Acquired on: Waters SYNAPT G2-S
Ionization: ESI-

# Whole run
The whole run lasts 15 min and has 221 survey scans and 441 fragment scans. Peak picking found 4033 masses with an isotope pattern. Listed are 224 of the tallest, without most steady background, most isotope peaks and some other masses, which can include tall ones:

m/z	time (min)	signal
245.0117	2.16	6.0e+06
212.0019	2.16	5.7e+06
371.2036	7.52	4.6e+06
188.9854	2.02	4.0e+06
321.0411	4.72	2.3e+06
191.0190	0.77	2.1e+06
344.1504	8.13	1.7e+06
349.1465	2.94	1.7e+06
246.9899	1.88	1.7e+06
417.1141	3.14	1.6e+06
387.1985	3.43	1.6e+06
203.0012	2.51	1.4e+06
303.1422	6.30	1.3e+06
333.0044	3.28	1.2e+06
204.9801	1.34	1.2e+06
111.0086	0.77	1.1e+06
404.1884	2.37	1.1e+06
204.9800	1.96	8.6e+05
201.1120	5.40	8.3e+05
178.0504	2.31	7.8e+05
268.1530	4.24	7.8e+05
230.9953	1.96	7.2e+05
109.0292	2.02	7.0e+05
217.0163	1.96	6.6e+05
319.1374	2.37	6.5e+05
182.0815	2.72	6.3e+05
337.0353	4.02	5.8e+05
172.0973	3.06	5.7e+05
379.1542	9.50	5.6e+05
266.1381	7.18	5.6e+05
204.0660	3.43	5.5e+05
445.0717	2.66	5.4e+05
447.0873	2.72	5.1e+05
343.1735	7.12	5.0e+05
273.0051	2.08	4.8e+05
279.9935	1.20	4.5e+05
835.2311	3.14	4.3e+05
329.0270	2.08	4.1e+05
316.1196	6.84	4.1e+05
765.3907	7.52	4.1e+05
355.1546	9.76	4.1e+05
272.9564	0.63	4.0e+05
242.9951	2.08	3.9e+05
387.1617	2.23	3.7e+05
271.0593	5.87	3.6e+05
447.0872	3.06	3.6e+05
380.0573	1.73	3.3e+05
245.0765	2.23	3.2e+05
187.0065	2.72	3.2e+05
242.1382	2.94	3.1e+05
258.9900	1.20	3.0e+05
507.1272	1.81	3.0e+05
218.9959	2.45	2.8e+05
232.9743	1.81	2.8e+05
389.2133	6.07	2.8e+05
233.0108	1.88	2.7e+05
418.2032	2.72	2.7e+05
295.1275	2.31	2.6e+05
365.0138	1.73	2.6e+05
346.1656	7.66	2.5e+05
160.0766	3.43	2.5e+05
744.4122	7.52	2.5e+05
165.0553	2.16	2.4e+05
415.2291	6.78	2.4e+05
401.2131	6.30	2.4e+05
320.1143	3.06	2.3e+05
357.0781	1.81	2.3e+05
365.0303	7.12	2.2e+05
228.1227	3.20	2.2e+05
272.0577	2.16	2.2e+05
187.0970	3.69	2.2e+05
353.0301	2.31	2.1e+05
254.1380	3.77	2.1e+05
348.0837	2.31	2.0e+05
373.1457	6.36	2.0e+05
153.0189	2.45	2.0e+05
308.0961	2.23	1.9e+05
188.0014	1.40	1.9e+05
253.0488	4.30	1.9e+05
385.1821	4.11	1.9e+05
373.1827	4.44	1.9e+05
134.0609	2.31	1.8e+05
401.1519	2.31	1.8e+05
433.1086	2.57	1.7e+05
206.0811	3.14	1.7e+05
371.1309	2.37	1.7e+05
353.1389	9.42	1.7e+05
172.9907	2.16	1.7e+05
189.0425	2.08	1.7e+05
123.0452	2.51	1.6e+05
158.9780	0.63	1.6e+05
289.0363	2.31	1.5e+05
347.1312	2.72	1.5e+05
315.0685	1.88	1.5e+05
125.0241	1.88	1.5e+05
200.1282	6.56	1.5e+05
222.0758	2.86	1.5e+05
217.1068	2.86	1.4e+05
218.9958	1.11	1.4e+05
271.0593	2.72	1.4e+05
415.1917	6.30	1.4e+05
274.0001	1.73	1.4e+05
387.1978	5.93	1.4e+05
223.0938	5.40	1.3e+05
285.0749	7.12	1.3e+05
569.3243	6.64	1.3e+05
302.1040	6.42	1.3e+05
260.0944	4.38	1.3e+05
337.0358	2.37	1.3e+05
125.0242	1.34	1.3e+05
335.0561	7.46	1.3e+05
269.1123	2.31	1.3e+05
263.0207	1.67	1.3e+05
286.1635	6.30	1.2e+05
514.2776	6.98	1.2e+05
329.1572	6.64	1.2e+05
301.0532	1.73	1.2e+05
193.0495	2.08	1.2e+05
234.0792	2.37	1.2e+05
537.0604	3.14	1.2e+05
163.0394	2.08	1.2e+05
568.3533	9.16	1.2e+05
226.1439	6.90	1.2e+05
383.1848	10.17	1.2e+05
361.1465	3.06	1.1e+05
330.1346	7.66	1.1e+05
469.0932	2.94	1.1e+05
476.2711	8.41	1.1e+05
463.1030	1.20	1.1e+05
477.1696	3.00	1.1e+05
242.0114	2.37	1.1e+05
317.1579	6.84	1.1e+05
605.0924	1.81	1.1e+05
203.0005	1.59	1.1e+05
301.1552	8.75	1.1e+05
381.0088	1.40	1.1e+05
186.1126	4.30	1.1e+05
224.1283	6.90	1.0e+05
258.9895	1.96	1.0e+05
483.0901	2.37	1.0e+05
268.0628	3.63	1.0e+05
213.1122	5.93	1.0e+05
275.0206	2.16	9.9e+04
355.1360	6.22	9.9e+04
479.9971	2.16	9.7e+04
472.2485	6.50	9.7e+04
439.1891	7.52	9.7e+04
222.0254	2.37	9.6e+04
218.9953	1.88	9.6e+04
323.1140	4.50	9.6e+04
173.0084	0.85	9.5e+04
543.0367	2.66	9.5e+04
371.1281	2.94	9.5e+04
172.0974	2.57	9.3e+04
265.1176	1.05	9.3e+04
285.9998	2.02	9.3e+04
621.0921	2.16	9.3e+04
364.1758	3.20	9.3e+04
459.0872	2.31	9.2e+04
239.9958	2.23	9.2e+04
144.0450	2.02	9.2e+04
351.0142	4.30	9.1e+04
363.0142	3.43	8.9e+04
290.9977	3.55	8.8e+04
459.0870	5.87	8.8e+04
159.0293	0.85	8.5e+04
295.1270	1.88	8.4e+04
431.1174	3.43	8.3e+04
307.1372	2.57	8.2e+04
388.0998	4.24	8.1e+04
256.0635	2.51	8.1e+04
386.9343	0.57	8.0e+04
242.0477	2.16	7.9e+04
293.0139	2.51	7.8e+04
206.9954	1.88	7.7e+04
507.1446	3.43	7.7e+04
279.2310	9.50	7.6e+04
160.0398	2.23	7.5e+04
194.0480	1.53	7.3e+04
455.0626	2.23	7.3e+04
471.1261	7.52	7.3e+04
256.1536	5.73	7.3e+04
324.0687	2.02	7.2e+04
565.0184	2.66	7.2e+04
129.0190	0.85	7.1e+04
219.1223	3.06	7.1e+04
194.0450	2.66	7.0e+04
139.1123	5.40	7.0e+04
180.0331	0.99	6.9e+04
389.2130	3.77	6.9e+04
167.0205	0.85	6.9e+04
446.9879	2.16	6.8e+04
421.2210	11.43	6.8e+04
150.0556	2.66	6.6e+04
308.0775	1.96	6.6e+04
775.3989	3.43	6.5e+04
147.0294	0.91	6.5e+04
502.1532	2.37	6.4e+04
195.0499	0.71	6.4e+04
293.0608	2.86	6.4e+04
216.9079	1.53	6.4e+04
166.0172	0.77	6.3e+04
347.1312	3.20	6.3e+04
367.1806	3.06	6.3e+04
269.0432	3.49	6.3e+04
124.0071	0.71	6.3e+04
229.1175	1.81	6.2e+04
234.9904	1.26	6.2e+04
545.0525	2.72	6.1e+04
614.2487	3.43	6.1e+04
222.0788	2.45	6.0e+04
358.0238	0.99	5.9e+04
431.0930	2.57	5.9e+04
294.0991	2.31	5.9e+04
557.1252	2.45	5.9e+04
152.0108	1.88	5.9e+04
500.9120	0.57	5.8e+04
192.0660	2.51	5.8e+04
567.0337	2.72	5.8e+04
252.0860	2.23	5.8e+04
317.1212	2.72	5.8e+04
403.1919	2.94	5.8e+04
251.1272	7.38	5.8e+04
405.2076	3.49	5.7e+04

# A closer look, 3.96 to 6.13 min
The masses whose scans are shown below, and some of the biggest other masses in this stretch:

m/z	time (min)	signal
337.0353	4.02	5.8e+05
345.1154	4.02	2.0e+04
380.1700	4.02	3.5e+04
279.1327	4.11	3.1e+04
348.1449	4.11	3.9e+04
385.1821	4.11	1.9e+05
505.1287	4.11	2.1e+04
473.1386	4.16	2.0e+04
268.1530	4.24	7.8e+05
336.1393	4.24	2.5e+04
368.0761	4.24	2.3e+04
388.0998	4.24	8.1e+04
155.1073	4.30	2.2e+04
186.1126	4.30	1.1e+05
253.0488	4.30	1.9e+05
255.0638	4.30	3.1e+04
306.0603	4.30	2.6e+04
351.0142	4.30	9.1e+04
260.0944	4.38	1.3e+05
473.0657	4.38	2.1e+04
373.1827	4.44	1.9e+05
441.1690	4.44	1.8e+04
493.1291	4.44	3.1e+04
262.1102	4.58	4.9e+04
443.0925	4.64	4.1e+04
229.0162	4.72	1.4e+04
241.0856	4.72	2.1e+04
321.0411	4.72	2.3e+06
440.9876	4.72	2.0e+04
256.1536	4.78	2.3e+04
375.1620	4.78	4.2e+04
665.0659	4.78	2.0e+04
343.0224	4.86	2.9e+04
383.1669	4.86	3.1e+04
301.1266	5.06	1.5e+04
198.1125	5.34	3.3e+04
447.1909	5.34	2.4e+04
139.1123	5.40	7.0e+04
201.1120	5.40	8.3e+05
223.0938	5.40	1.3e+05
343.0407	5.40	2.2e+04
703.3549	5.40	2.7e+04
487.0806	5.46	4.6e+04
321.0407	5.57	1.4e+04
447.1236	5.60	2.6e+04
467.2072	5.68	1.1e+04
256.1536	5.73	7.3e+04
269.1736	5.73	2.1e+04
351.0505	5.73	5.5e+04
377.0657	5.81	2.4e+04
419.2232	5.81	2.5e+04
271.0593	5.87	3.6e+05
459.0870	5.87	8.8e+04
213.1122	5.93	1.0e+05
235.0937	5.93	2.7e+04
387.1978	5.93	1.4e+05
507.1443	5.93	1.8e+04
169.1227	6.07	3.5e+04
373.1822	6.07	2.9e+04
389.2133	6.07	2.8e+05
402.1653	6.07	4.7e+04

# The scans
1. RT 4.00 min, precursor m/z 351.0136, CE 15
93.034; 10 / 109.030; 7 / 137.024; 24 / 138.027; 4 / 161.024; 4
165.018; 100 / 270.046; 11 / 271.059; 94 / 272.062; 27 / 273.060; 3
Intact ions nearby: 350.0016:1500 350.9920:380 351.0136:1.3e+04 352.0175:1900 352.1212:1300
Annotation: Ranked ion formulas (unconfirmed): C10H11N2O10S-, score 0.22. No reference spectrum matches.

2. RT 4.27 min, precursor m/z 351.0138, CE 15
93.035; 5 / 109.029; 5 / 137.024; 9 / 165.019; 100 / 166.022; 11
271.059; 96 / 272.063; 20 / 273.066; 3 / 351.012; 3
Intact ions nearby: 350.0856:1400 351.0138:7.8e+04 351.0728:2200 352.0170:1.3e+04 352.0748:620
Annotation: Precursor loses SO3 to 271.059. Ranked ion formulas (unconfirmed): C10H11N2O10S-, score 0.34. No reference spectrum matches.

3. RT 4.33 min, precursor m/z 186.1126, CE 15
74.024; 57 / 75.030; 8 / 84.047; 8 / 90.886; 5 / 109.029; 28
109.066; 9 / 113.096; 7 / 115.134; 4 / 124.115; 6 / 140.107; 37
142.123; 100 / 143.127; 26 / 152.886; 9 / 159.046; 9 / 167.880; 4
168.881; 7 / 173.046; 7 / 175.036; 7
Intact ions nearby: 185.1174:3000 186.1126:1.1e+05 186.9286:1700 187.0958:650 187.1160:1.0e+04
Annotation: Composition C9H16NO3-; not identified further.
Fragment ions:
  74.024 C2H4NO2-
  84.047 C4H6NO-
  109.029 C6H5O2-
  109.066 C7H9O- (loss of C2H7NO2)
  140.107 C8H14NO- (loss of CH2O2)
  142.123 C8H16NO- (loss of CO2)

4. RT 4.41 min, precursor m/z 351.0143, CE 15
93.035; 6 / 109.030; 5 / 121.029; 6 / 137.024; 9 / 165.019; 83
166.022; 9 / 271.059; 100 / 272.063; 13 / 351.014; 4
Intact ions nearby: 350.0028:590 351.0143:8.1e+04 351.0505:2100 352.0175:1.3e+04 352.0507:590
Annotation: Precursor loses SO3 to 271.059. Ranked ion formulas (unconfirmed): C10H11N2O10S-, score 0.40; C10H13N2O8P2-, score 0.14. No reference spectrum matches.

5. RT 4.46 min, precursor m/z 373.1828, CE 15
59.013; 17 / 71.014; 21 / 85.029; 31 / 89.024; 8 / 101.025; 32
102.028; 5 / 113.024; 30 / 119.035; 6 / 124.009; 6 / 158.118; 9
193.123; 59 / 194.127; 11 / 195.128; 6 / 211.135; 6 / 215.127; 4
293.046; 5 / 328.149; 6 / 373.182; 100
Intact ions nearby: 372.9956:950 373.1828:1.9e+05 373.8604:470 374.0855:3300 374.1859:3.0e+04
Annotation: Ranked ion formulas (unconfirmed): C13H29N2O10-, score 0.19. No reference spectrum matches.

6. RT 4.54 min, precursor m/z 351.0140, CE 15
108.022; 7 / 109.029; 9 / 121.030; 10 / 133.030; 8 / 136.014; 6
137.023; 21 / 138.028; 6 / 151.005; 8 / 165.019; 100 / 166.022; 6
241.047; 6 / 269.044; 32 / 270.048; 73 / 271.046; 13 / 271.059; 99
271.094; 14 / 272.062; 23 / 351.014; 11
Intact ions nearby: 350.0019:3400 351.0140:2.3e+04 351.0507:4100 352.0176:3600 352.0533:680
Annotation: Precursor loses SO3 to 271.059, HPO3 to 271.046. Ranked ion formulas (unconfirmed): C10H11N2O10S-, score 0.16. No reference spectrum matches.

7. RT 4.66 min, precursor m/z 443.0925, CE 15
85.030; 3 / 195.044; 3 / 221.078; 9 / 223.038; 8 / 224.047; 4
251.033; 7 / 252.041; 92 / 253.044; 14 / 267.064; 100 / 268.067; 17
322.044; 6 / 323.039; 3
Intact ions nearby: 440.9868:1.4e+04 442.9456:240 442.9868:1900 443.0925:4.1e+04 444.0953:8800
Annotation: Ranked ion formulas (unconfirmed): C17H19N2O12-, score 0.14. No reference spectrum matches.

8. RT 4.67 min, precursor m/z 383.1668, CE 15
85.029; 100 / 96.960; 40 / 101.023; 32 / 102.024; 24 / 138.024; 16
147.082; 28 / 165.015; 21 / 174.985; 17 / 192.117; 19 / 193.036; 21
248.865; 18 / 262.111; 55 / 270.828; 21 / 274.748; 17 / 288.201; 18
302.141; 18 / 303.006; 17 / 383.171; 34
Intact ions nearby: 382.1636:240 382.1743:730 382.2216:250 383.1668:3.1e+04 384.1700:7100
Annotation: Formula: undetermined. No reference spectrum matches.

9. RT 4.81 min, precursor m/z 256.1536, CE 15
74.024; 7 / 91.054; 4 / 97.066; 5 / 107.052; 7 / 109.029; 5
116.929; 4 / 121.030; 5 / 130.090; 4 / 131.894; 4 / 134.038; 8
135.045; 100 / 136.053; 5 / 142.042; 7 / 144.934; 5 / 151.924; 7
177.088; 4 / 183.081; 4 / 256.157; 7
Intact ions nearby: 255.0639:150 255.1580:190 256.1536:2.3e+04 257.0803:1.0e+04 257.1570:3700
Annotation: Ranked ion formulas (unconfirmed): C13H22NO4-, score 0.54. Top candidate: [M-H]- of C13H23NO4. If C13H22NO4-: fragments: 135.045 C8H7O2-, 121.030 C7H5O2-, 109.029 C6H5O2-, 97.066 C6H9O-, 91.054 C7H7-, 74.024 C2H4NO2-. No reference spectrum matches.

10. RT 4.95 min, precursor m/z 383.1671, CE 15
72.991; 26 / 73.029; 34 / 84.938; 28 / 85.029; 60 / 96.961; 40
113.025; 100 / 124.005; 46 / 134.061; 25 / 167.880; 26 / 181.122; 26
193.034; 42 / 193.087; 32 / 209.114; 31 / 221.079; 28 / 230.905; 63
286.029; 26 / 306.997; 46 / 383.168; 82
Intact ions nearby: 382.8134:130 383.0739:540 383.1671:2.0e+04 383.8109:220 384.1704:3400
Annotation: Formula: undetermined. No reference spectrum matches.

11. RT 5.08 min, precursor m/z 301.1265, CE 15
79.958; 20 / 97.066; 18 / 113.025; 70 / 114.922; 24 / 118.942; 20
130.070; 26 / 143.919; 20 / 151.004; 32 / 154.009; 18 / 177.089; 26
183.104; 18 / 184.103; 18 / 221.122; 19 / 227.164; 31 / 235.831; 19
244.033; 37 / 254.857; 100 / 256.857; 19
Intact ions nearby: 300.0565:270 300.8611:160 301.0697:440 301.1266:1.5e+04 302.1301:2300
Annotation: Formula: undetermined. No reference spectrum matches.

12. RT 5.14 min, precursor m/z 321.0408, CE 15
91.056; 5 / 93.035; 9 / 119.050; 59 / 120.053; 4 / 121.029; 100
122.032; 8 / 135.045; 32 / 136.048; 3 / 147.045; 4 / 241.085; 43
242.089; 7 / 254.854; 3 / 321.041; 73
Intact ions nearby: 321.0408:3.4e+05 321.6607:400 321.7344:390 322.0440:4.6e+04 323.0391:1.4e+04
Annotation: Tentatively O=S(=O)(O)Oc1ccc(C2COc3cc(O)ccc3C2)cc1 or a related isomer (C15H14O6S, [M-H]-).
Fragment ions:
  91.056 C7H7-
  93.035 C6H5O-
  119.050 C8H7O-
  121.029 C7H5O2-
  135.045 C8H7O2-
  147.045 C9H7O2-
  241.085 C15H13O3- (loss of SO3)
  321.041 precursor
Candidates for C15H14O6S [M-H]-, with the chance of each:
  O=S(=O)(O)Oc1ccc(C2COc3cc(O)ccc3C2)cc1, p=29%
  O=S(=O)(O)Oc1ccc(C2CCc3ccc(O)cc3O2)cc1 (in silico), p=3%
  something else, p=68%

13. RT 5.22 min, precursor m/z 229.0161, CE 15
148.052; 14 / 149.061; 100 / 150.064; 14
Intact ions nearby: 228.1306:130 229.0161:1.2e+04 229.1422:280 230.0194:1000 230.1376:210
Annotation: Precursor loses SO3 to 149.061. Ranked ion formulas (unconfirmed): C9H9O5S-, score 0.49. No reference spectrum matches.

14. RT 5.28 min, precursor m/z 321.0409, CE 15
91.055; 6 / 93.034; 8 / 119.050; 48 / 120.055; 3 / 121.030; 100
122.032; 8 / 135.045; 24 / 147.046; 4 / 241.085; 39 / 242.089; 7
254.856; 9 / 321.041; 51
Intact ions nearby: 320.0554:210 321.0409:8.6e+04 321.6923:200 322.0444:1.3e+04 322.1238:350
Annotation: Tentatively O=S(=O)(O)Oc1ccc(C2COc3cc(O)ccc3C2)cc1 or a related isomer (C15H14O6S, [M-H]-).
Fragment ions:
  91.055 C7H7-
  93.034 C6H5O-
  119.050 C8H7O-
  121.030 C7H5O2-
  135.045 C8H7O2-
  147.046 C9H7O2-
  241.085 C15H13O3- (loss of SO3)
  321.041 precursor
Candidates for C15H14O6S [M-H]-, with the chance of each:
  O=S(=O)(O)Oc1ccc(C2COc3cc(O)ccc3C2)cc1, p=29%
  O=S(=O)(O)Oc1ccc(C2CCc3ccc(O)cc3O2)cc1 (in silico), p=3%
  something else, p=68%

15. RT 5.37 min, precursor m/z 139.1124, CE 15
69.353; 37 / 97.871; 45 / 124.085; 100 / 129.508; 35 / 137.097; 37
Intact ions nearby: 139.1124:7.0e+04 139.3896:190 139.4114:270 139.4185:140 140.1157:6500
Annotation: Likely formula C9H16O ([M-H]-, ion C9H15O-). Much of the strong signal is not assigned to this ion.

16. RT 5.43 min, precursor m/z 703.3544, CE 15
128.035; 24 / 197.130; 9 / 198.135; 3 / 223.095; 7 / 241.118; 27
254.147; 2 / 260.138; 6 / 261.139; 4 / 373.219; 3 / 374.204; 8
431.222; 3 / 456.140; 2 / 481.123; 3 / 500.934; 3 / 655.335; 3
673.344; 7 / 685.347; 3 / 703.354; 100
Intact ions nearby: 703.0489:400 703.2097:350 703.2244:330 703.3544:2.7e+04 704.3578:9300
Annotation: Precursor loses H2O to 685.347, CH2O to 673.344. Ranked ion formulas (unconfirmed): C35H51N4O11-, score 0.11. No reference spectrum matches.

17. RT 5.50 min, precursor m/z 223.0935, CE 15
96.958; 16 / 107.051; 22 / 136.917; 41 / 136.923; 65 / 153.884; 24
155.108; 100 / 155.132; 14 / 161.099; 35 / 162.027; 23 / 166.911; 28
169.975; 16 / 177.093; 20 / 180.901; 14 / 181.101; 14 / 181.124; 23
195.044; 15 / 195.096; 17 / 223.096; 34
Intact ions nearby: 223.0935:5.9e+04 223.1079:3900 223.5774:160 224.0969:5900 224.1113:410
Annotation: Tentative composition C10H16NaO4-. This ion alone may not settle the call. Much of the strong signal is not assigned to this ion.

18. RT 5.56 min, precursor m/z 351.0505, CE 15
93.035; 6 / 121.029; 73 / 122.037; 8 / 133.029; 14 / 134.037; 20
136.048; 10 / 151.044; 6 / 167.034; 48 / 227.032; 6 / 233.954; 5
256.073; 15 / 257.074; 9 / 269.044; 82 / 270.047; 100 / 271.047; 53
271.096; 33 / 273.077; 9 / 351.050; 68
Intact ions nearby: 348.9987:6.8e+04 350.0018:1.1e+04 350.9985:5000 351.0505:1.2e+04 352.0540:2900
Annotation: Precursor loses SO3 to 271.096. Ranked ion formulas (unconfirmed): C11H15N2O9S-, score 0.14. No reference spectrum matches.

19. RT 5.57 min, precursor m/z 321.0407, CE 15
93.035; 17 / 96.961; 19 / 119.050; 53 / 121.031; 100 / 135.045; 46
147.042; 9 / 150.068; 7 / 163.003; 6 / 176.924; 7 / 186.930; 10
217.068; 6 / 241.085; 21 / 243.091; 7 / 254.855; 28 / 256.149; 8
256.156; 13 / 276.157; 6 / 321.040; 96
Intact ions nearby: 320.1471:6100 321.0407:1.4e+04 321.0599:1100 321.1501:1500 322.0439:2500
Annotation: Precursor loses SO3 to 241.085. Ranked ion formulas (unconfirmed): C10H13N2O8S-, score 0.15; C10H15N2O6P2-, score 0.09. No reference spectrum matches.

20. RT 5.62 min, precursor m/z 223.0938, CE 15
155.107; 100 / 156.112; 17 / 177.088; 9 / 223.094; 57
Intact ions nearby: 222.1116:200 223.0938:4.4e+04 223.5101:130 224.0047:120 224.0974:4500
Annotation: Tentative composition C10H16NaO4-. This ion alone may not settle the call.

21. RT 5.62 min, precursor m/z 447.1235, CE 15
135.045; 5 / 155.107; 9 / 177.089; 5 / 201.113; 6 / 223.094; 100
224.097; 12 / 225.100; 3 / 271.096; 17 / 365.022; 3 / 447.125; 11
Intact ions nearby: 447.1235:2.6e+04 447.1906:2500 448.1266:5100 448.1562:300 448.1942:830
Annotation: Ranked ion formulas (unconfirmed): C17H23N2O12-, score 0.26; C21H23N2O7S-, score 0.20. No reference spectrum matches.

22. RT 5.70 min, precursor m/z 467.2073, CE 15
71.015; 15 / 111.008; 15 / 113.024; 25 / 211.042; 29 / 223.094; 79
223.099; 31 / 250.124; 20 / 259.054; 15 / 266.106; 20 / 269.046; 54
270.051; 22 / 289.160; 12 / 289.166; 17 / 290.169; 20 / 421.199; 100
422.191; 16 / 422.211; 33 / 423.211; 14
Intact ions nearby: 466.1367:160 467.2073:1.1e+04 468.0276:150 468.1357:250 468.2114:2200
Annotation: Precursor loses CH2O2 to 421.199. Ranked ion formulas (unconfirmed): C19H35N2O9S-, score 0.31. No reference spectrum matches.

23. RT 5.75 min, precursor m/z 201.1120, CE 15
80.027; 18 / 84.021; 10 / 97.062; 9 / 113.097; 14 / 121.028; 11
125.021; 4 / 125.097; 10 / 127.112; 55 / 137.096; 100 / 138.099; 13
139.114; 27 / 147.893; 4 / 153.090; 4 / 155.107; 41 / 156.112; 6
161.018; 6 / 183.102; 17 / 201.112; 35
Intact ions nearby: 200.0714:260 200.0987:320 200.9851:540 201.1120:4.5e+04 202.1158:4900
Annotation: Composition C10H17O4-; not identified further.
Fragment ions:
  113.097 C7H13O- (loss of C3H4O3)
  121.028 C7H5O2-
  125.097 C8H13O- (loss of C2H4O3)
  127.112 C8H15O- (loss of C2H2O3)
  137.096 C9H13O- (loss of CH2O2 + H2O)
  139.114 C9H15O- (loss of CH2O3)
  155.107 C9H15O2- (loss of CH2O2)
  183.102 C10H15O3- (loss of H2O)
  201.112 precursor

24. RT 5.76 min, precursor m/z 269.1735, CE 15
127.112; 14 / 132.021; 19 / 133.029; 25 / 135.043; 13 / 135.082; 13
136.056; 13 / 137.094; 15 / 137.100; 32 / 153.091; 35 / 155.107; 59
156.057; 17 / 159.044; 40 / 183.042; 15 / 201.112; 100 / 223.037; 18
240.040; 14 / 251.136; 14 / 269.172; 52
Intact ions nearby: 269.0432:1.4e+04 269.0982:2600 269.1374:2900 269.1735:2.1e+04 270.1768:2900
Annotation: Composition C15H25O4-; not identified further. This scan alone may not settle the call. The spectrum may be mixed.

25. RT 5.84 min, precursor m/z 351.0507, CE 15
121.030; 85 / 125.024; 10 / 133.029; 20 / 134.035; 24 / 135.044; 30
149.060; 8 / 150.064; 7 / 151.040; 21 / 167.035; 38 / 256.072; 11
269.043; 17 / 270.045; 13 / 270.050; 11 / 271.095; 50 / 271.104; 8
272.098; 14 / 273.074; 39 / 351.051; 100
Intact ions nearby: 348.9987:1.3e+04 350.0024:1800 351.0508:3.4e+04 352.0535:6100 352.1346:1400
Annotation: Precursor loses SO3 to 271.095. Ranked ion formulas (unconfirmed): C11H15N2O9S-, score 0.18. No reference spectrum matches.

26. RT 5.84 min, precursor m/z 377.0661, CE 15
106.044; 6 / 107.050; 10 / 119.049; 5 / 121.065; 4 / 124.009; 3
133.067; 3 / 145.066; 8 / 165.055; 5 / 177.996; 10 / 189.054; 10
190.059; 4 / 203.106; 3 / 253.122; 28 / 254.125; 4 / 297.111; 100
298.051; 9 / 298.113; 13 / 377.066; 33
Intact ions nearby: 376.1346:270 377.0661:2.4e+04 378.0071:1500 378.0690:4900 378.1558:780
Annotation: Likely formula C18H18O7S ([M-H]-, ion C18H17O7S-).
Fragment ions:
  107.050 C7H7O-
  119.049 C8H7O-
  145.066 C10H9O-
  165.055 C9H9O3-
  253.122 C17H17O2-
  297.111 C18H17O4- (loss of SO3)
  377.066 precursor
Candidates for C18H18O7S [M-H]-, with the chance of each:
  Enterolactone 3''-sulfate, O=C1OCC(Cc2cccc(OS(=O)(=O)O)c2)C1Cc1cccc(O)c1, p=39%
  Enterolactone 3'-sulfate, O=C1OCC(Cc2cccc(O)c2)C1Cc1cccc(OS(=O)(=O)O)c1, p=33%
  something else, p=28%

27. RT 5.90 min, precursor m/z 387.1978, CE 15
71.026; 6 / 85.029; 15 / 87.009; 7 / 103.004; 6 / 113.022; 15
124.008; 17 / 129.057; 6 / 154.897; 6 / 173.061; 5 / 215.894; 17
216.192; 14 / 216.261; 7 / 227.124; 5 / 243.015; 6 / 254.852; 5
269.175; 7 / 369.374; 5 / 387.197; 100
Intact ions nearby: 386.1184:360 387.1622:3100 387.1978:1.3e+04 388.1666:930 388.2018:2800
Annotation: Formula: undetermined. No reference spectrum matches.

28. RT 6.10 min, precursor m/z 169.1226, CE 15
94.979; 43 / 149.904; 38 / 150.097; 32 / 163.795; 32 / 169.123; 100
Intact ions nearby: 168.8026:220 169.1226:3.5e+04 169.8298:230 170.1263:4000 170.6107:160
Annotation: Tentative composition C10H17O2-. Much of the strong signal is not assigned to this ion.

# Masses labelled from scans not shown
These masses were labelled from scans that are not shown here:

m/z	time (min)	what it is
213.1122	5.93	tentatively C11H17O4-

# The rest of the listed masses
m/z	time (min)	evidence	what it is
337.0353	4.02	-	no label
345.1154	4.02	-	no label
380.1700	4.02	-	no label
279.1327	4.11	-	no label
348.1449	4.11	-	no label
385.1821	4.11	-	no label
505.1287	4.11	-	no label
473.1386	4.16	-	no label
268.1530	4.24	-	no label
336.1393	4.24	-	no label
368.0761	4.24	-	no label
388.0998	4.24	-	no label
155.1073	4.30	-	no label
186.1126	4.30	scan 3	C9H16NO3-
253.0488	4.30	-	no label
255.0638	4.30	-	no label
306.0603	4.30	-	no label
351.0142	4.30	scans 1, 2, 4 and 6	no label
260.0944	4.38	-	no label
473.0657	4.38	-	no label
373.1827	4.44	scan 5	no label
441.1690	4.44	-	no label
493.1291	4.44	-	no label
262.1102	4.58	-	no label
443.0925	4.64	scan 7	no label
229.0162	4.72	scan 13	no label
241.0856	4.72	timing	probably an in-source fragment of the molecule that gives 321.0411 (tentatively O=S(=O)(O)Oc1ccc(C2COc3cc(O)ccc3C2)cc1 or an isomer)
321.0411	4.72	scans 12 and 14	tentatively O=S(=O)(O)Oc1ccc(C2COc3cc(O)ccc3C2)cc1 or an isomer, C15H14O6S [M-H]-
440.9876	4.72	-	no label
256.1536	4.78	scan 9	no label
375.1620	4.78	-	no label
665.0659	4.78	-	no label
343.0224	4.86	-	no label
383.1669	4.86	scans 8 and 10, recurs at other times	no label (perhaps background, or a peak's tail)
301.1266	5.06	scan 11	no label
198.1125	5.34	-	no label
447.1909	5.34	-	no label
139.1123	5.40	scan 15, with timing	C9H15O-, probably an in-source fragment of the molecule that gives 201.1120 (C10H17O4-)
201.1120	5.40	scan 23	C10H17O4-
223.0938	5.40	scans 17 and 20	tentatively C10H16NaO4- (the spectrum may be mixed)
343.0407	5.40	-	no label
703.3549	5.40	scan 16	no label
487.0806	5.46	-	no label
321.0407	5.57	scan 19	no label
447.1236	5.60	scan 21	no label
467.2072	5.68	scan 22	no label
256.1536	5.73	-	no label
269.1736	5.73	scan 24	probably C15H25O4- (the spectrum may be mixed)
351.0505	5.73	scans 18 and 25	no label
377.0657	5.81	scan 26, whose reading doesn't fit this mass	no label
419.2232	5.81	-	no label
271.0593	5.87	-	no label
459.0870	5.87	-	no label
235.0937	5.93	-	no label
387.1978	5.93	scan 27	no label
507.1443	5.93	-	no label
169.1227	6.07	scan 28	tentatively C10H17O2- (the spectrum may be mixed)
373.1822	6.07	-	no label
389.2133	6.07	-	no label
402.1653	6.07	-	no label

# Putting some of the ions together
- At 4.72 min, 2 masses probably come from one molecule, tentatively O=S(=O)(O)Oc1ccc(C2COc3cc(O)ccc3C2)cc1 or an isomer (C15H14O6S): 321.0411 [M-H]- and 241.0856 fragment.